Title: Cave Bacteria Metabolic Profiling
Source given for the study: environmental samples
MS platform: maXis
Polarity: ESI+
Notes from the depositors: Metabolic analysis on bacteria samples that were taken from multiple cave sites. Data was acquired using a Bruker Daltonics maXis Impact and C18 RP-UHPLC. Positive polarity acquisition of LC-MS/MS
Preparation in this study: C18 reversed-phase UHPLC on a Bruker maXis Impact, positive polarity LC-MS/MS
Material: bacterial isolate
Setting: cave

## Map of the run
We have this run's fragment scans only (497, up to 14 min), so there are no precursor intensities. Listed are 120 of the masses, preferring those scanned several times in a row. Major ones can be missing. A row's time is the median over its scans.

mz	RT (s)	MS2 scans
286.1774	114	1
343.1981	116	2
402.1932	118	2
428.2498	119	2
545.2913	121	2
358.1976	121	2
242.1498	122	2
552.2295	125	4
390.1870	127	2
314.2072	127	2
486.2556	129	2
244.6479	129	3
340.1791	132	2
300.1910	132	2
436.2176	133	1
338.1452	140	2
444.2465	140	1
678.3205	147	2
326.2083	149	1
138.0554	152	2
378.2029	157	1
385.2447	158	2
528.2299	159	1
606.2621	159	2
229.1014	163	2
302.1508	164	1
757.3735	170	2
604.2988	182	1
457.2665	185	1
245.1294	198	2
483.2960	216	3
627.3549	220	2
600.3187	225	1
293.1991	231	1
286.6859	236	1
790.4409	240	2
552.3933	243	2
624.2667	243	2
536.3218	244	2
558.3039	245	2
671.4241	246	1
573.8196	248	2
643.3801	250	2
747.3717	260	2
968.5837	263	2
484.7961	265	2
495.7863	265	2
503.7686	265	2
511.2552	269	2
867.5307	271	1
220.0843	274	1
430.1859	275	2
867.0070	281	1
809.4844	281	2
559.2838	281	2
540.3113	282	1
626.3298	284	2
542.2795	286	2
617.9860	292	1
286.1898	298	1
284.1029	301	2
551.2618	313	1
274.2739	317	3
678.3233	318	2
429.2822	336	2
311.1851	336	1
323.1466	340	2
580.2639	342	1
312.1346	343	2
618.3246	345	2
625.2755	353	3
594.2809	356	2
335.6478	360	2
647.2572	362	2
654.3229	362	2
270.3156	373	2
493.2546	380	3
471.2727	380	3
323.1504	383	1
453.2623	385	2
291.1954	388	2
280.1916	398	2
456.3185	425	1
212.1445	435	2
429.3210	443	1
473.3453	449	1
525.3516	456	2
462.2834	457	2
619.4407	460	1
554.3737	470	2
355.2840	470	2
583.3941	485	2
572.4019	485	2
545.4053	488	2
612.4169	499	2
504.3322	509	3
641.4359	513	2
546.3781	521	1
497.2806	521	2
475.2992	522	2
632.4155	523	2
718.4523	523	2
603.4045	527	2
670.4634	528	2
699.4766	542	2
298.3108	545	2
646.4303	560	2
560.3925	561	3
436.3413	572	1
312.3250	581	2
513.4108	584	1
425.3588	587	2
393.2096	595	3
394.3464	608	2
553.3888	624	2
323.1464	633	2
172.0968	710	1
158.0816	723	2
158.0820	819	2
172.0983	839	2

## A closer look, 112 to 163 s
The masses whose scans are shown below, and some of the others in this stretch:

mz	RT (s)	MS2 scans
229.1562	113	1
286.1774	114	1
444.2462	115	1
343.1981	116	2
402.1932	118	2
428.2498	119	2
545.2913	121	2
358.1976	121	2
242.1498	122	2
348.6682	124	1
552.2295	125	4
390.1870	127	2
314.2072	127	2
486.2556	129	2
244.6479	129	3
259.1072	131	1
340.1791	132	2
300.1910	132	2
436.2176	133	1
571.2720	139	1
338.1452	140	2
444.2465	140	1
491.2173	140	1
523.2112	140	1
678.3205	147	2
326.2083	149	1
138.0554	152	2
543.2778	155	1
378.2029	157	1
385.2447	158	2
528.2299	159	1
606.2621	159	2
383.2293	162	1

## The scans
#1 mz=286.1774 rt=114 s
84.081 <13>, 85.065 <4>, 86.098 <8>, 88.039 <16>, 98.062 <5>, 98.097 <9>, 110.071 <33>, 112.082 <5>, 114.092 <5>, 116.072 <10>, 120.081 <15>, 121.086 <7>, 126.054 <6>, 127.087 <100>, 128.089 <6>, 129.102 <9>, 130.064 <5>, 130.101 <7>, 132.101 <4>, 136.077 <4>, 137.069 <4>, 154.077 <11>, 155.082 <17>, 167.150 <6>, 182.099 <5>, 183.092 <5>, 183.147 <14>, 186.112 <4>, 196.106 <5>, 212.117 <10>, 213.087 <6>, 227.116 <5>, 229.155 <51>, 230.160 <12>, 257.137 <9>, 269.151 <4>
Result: Ion C13H24N3O4+, likely [M+H]+ of C13H23N3O4; structure open. This scan alone may not settle the call.
Candidates for C13H23N3O4 [M+H]+, with the chance of each: Gly-Pro-Ile, CCC(C)C(NC(=O)C1CCCN1C(=O)CN)C(=O)O, p=8% | Gly-Pro-Leu, CC(C)CC(NC(=O)C1CCCN1C(=O)CN)C(=O)O, p=4% | other, p=88%
Assigned peaks: 84.081 = C5H10N+ | 85.065 = C5H9O+ | 86.098 = C5H12N+ | 88.039 = C3H6NO2+ | 98.062 = C5H8NO+ | 98.097 = C6H12N+ | 110.071 = C5H8N3+ | 114.092 = C6H12NO+ | 116.072 = C5H10NO2+ | 120.081 = C8H10N+ | 126.054 = C6H8NO2+ | 127.087 = C6H11N2O+ | 129.102 = C6H13N2O+ | 130.064 = C9H8N+ | 132.101 = C6H14NO2+ | 136.077 = C8H10NO+ | 155.082 = C7H11N2O2+ | 183.092 = C12H11N2+ | 186.112 = C9H16NO3+ | 213.087 = C9H13N2O4+ (C4H11N lost) | 229.155 = C11H21N2O3+ (C2H3NO lost) | 269.151 = C13H21N2O4+ (NH3 lost)

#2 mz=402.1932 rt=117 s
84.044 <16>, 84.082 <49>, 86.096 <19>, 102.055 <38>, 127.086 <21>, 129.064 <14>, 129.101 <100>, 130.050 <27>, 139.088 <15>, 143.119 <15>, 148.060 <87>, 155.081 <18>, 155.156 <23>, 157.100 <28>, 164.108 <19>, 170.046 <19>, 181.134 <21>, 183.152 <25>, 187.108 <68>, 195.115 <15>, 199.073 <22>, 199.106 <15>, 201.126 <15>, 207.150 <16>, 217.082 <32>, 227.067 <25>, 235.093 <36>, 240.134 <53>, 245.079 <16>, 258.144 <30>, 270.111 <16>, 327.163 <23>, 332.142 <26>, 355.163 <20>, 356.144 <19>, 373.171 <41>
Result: Losses from the precursor: C2H5NO2 to 327.163. By mass alone: 155.156 C9H19N2+, 139.088 C7H11N2O+, 102.055 C4H8NO2+, 86.096 C5H12N+, 84.082 C5H10N+.

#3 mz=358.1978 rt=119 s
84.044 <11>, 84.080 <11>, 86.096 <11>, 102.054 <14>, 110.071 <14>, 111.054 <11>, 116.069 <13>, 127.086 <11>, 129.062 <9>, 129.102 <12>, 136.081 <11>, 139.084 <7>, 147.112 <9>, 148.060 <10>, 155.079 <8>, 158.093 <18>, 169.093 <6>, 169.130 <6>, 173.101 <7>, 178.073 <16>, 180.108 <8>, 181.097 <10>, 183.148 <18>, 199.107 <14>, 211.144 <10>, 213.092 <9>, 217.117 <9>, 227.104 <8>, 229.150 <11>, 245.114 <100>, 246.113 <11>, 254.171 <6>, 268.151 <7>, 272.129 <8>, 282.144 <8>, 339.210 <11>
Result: Ion C16H28N3O6+, likely [M+H]+ of C16H27N3O6; structure open. This scan alone may not settle the call.
Assigned peaks: 84.044 = C4H6NO+ | 84.080 = C5H10N+ | 86.096 = C5H12N+ | 102.054 = C4H8NO2+ | 110.071 = C5H8N3+ | 111.054 = C5H7N2O+ | 116.069 = C5H10NO2+ | 127.086 = C6H11N2O+ | 129.102 = C6H13N2O+ | 147.112 = C6H15N2O2+ | 148.060 = C5H10NO4+ | 158.093 = C6H12N3O2+ | 181.097 = C9H13N2O2+ | 183.148 = C10H19N2O+ | 199.107 = C9H15N2O3+ | 211.144 = C11H19N2O2+ | 213.092 = C14H13O2+ | 217.117 = C9H17N2O4+ | 245.114 = C10H17N2O5+ | 246.113 = C14H16NO3+ | 254.171 = C9H24N3O5+ | 268.151 = C9H22N3O6+ (C7H6 lost) | 282.144 = C13H20N3O4+ (C3H8O2 lost)

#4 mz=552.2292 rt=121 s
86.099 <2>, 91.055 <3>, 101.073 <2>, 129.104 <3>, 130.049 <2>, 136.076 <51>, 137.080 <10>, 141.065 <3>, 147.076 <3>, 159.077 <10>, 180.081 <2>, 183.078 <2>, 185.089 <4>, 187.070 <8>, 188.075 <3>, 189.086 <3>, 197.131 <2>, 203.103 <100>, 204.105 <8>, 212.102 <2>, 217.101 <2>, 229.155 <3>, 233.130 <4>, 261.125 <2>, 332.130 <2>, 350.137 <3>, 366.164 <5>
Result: Tentatively CC(NC(=O)C(N)CC(=O)O)C(=O)NC(Cc1ccc(O)cc1)C(=O)N1CCCC1C(=O)NC(CO)C(=O)O or a related isomer (C24H33N5O10, [M+H]+). Class: Polypeptides.
Assigned peaks: 136.076 = C8H10NO+ | 159.077 = C6H11N2O3+ | 187.070 = C7H11N2O4+ | 203.103 = C8H15N2O4+

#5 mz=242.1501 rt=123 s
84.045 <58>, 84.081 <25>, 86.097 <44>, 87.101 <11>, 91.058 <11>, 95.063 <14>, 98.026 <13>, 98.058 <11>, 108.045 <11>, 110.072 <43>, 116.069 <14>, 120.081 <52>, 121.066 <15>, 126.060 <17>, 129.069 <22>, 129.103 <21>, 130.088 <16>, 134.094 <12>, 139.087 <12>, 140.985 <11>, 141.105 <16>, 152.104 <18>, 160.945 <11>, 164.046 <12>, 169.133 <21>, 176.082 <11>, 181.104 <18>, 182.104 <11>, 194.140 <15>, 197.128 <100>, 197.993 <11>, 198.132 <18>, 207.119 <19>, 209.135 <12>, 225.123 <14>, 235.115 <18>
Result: Ion C11H20N3O3+, likely [M+H]+ of C11H19N3O3; structure open. Class: Carboxylic acids and derivatives. This scan alone may not settle the call.
Candidates for C11H19N3O3 [M+H]+, with the chance of each: CC(C)CC1NC(=O)C(CCC(N)=O)NC1=O, p=46% | 3-(5-butan-2-yl-3,6-dioxopiperazin-2-yl)propanamide, CCC(C)C1NC(=O)C(CCC(N)=O)NC1=O (in silico), p=4% | other, p=50%
Assigned peaks: 84.045 = C4H6NO+ | 84.081 = C5H10N+ | 86.097 = C5H12N+ | 108.045 = C6H6NO+ | 110.072 = C5H8N3+ | 116.069 = C5H10NO2+ | 120.081 = C8H10N+ | 121.066 = C8H9O+ | 129.069 = C10H9+ | 129.103 = C6H13N2O+ | 130.088 = C6H12NO2+ | 139.087 = C7H11N2O+ | 152.104 = C4H14N3O3+ (C7H6 lost) | 169.133 = C9H17N2O+ (C2H3NO2 lost) | 176.082 = C9H10N3O+ | 197.128 = C10H17N2O2+ (CH3NO lost) | 225.123 = C11H17N2O3+ (NH3 lost)

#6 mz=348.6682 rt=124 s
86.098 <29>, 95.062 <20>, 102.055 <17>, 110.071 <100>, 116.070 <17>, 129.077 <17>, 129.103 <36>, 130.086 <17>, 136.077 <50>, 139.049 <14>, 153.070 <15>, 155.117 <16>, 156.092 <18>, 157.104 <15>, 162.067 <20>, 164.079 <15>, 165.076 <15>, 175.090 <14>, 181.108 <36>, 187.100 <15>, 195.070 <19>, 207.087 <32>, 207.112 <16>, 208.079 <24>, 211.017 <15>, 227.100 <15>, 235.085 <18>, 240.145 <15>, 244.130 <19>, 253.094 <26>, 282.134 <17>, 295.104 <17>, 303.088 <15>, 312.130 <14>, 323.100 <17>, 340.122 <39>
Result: By mass alone: 116.070 C5H10NO2+, 102.055 C4H8NO2+, 95.062 C5H7N2+, 86.098 C5H12N+.

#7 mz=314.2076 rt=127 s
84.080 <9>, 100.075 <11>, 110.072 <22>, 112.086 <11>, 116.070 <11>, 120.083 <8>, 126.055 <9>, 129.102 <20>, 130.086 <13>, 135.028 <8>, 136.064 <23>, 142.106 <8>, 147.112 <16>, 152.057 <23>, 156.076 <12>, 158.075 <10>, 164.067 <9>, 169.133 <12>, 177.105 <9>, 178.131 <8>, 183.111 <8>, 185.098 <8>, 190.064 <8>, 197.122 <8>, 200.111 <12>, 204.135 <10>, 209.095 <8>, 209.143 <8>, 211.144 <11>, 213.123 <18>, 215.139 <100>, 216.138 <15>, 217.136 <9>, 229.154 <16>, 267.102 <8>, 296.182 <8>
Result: Ion C15H28N3O4+, likely [M+H]+ of C15H27N3O4; structure open. This scan alone may not settle the call.
Assigned peaks: 84.080 = C5H10N+ | 100.075 = C5H10NO+ | 110.072 = C5H8N3+ | 112.086 = C5H10N3+ | 116.070 = C5H10NO2+ | 126.055 = C6H8NO2+ | 129.102 = C6H13N2O+ | 130.086 = C6H12NO2+ | 147.112 = C6H15N2O2+ | 156.076 = C6H10N3O2+ | 164.067 = C4H10N3O4+ | 169.133 = C9H17N2O+ | 183.111 = C9H15N2O2+ | 185.098 = C13H13O+ | 204.135 = C8H18N3O3+ | 211.144 = C11H19N2O2+ | 213.123 = C10H17N2O3+ | 215.139 = C10H19N2O3+ (C5H9NO lost) | 216.138 = C14H18NO+ | 217.136 = C13H17N2O+ | 229.154 = C11H21N2O3+ (C4H7NO lost)

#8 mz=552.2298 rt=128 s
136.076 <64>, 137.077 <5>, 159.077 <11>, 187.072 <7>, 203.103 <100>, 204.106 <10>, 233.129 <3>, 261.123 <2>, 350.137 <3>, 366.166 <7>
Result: Tentatively CC(NC(=O)C(N)CC(=O)O)C(=O)NC(Cc1ccc(O)cc1)C(=O)N1CCCC1C(=O)NC(CO)C(=O)O or a related isomer (C24H33N5O10, [M+H]+). Class: Polypeptides.
Assigned peaks: 136.076 = C8H10NO+ | 159.077 = C6H11N2O3+ | 187.072 = C7H11N2O4+ | 203.103 = C8H15N2O4+

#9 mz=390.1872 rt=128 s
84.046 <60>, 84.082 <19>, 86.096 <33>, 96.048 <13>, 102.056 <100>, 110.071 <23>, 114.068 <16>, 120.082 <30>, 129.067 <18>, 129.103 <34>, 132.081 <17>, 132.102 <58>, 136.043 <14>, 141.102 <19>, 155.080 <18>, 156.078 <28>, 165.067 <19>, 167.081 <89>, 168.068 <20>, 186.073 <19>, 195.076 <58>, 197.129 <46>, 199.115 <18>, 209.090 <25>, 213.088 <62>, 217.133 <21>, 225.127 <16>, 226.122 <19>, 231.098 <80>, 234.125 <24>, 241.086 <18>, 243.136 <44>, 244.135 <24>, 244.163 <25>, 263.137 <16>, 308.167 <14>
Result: Tentatively Glu-Glu-Ile, CCC(C)C(NC(=O)C(CCC(=O)O)NC(=O)C(N)CCC(=O)O)C(=O)O or a related isomer (C16H27N3O8, [M+H]+).
Assigned peaks: 84.046 = C4H6NO+ | 84.082 = C5H10N+ | 86.096 = C5H12N+ | 102.056 = C4H8NO2+ | 110.071 = C5H8N3+ | 120.082 = C8H10N+ | 129.067 = C5H9N2O2+ | 129.103 = C6H13N2O+ | 132.081 = C9H10N+ | 132.102 = C6H14NO2+ | 141.102 = C7H13N2O+ | 155.080 = C7H11N2O2+ | 165.067 = C8H9N2O2+ | 167.081 = C8H11N2O2+ | 186.073 = C3H12N3O6+ | 195.076 = C9H11N2O3+ | 197.129 = C10H17N2O2+ | 213.088 = C9H13N2O4+ | 217.133 = C13H17N2O+ | 226.122 = C15H16NO+ | 231.098 = C9H15N2O5+ | 241.086 = C15H13O3+ | 243.136 = C11H19N2O4+ | 244.135 = C15H18NO2+ | 263.137 = C14H19N2O3+

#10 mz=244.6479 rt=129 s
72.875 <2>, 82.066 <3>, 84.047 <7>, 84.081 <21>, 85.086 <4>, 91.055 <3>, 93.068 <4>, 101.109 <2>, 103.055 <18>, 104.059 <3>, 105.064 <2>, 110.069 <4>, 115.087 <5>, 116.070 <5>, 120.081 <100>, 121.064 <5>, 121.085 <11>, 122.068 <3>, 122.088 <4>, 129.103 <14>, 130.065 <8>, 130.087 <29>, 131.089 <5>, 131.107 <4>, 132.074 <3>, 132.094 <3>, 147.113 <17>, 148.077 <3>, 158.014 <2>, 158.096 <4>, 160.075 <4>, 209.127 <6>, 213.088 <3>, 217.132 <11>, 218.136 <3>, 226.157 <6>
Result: Unknown.

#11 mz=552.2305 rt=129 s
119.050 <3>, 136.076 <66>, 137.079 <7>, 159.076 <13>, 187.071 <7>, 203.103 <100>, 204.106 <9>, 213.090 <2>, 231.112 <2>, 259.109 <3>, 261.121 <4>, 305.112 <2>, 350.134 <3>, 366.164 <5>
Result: Tentatively CC(NC(=O)C(N)CC(=O)O)C(=O)NC(Cc1ccc(O)cc1)C(=O)N1CCCC1C(=O)NC(CO)C(=O)O or a related isomer (C24H33N5O10, [M+H]+). Class: Polypeptides.
Assigned peaks: 136.076 = C8H10NO+ | 159.076 = C6H11N2O3+ | 187.071 = C7H11N2O4+ | 203.103 = C8H15N2O4+

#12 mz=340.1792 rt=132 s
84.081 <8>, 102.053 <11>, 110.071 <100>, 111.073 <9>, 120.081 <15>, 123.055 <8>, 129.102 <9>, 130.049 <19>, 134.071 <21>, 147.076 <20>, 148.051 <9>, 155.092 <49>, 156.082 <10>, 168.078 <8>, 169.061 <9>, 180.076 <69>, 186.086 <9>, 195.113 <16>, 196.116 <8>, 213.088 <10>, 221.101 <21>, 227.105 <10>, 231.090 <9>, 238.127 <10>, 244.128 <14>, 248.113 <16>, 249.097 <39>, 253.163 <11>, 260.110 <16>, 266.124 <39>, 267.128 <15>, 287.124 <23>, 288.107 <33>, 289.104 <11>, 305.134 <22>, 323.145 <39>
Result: Reads as metal adduct ion.

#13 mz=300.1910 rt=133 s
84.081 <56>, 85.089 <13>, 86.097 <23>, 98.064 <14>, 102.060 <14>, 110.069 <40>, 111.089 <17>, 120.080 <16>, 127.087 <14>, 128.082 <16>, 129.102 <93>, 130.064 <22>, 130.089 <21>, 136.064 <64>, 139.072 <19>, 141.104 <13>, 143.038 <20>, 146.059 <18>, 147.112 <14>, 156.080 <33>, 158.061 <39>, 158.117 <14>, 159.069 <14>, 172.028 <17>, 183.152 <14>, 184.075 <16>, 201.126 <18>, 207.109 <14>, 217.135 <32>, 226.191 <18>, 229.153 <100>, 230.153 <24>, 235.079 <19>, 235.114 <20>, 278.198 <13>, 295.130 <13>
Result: Best ion formula, uncertain: C14H26N3O4+. This scan alone may not settle the call.
Candidates for C14H25N3O4 [M+H]+, with the chance of each: Ala-Pro-Ile, CCC(C)C(NC(=O)C1CCCN1C(=O)C(C)N)C(=O)O, p=11% | Ala-Pro-Leu, CC(C)CC(NC(=O)C1CCCN1C(=O)C(C)N)C(=O)O, p=4% | other, p=85%
Assigned peaks: 84.081 = C5H10N+ | 86.097 = C5H12N+ | 120.080 = C8H10N+ | 127.087 = C6H11N2O+ | 128.082 = C5H10N3O+ | 129.102 = C6H13N2O+ | 130.064 = C9H8N+ | 139.072 = C3H11N2O4+ | 141.104 = C7H13N2O+ | 146.059 = C9H8NO+ | 147.112 = C6H15N2O2+ | 156.080 = C11H10N+ | 158.061 = C10H8NO+ | 158.117 = C8H16NO2+ | 217.135 = C13H17N2O+ | 226.191 = C12H24N3O+ (C2H2O3 lost) | 229.153 = C11H21N2O3+ (C3H5NO lost) | 230.153 = C10H20N3O3+ (C4H6O lost)

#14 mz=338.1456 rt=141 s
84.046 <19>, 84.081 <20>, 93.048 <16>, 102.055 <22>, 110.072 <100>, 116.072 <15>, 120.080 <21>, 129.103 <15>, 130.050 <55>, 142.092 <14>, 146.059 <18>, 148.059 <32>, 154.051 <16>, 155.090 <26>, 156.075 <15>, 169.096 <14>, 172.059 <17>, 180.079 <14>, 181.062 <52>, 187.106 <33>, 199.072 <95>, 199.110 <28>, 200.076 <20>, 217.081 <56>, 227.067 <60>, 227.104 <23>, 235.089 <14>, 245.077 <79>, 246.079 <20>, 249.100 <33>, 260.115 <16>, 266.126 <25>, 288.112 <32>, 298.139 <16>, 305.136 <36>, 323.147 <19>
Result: By mass alone: 116.072 C5H10NO2+, 102.055 C4H8NO2+, 84.081 C5H10N+, 84.046 C4H6NO+.

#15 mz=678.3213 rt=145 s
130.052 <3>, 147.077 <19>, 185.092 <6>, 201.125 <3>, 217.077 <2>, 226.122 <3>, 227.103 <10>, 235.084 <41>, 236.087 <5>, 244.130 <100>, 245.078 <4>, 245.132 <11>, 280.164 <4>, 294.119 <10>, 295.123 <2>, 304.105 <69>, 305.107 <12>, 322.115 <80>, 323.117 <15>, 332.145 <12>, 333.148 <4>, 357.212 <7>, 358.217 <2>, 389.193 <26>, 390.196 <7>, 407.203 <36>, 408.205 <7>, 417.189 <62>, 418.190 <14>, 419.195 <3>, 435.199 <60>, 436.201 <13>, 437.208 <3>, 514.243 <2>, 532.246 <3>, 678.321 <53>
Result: Best ion formula, uncertain: C29H44N9O10+.
Assigned peaks: 147.077 = C5H11N2O3+ | 185.092 = C8H13N2O3+ | 678.321 = precursor

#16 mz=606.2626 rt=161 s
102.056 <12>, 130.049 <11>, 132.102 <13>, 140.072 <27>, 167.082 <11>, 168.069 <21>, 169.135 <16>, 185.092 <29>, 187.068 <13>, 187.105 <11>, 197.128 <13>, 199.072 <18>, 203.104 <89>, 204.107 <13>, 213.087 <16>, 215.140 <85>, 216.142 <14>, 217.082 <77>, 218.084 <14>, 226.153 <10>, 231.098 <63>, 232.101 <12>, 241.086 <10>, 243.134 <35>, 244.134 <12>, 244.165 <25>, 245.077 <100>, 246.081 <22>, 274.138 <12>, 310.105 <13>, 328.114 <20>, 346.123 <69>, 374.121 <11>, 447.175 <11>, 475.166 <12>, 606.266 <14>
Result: Ion C24H40N5O13+, likely [M+H]+ of C24H39N5O13; structure open.
Assigned peaks: 102.056 = C4H8NO2+ | 132.102 = C6H14NO2+ | 140.072 = C7H10NO2+ | 167.082 = C8H11N2O2+ | 169.135 = C9H17N2O+ | 185.092 = C8H13N2O3+ | 197.128 = C10H17N2O2+ | 199.072 = C8H11N2O4+ | 203.104 = C8H15N2O4+ | 213.087 = C9H13N2O4+ | 215.140 = C10H19N2O3+ | 217.082 = C8H13N2O5+ | 231.098 = C9H15N2O5+ | 241.086 = C15H13O3+ | 243.134 = C11H19N2O4+ | 244.134 = C15H18NO2+ | 244.165 = C11H22N3O3+ | 245.077 = C9H13N2O6+ | 374.121 = C14H20N3O9+ | 475.166 = C18H27N4O11+ | 606.266 = precursor

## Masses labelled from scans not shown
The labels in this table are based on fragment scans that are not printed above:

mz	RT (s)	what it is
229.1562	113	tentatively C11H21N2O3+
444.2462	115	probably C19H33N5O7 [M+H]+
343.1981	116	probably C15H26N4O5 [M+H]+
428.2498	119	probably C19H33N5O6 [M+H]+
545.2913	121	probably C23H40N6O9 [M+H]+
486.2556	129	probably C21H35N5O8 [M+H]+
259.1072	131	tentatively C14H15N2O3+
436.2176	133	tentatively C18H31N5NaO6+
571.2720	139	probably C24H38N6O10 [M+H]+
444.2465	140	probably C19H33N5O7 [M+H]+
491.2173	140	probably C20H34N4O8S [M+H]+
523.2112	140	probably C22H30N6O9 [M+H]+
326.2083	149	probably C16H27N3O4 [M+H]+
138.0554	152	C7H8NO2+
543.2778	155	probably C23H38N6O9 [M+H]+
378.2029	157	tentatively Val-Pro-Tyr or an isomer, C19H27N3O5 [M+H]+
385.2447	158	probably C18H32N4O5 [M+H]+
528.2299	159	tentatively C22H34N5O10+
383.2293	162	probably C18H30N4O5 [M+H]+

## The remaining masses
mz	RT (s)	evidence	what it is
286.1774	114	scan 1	probably C13H23N3O4 [M+H]+
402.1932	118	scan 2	unknown
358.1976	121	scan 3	probably C16H27N3O6 [M+H]+
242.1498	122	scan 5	probably C11H19N3O3 [M+H]+
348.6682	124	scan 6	unknown
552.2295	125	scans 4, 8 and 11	tentatively CC(NC(=O)C(N)CC(=O)O)C(=O)NC(Cc1ccc(O)cc1)C(=O)N1CCCC1C(=O)NC(CO)C(=O)O or an isomer, C24H33N5O10 [M+H]+
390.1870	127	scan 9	tentatively Glu-Glu-Ile or an isomer, C16H27N3O8 [M+H]+
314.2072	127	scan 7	probably C15H27N3O4 [M+H]+
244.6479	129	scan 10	unknown
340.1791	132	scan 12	probably a metal adduct ion
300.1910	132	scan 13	tentatively C14H26N3O4+
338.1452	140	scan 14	unknown
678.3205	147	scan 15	tentatively C29H44N9O10+
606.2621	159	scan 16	probably C24H39N5O13 [M+H]+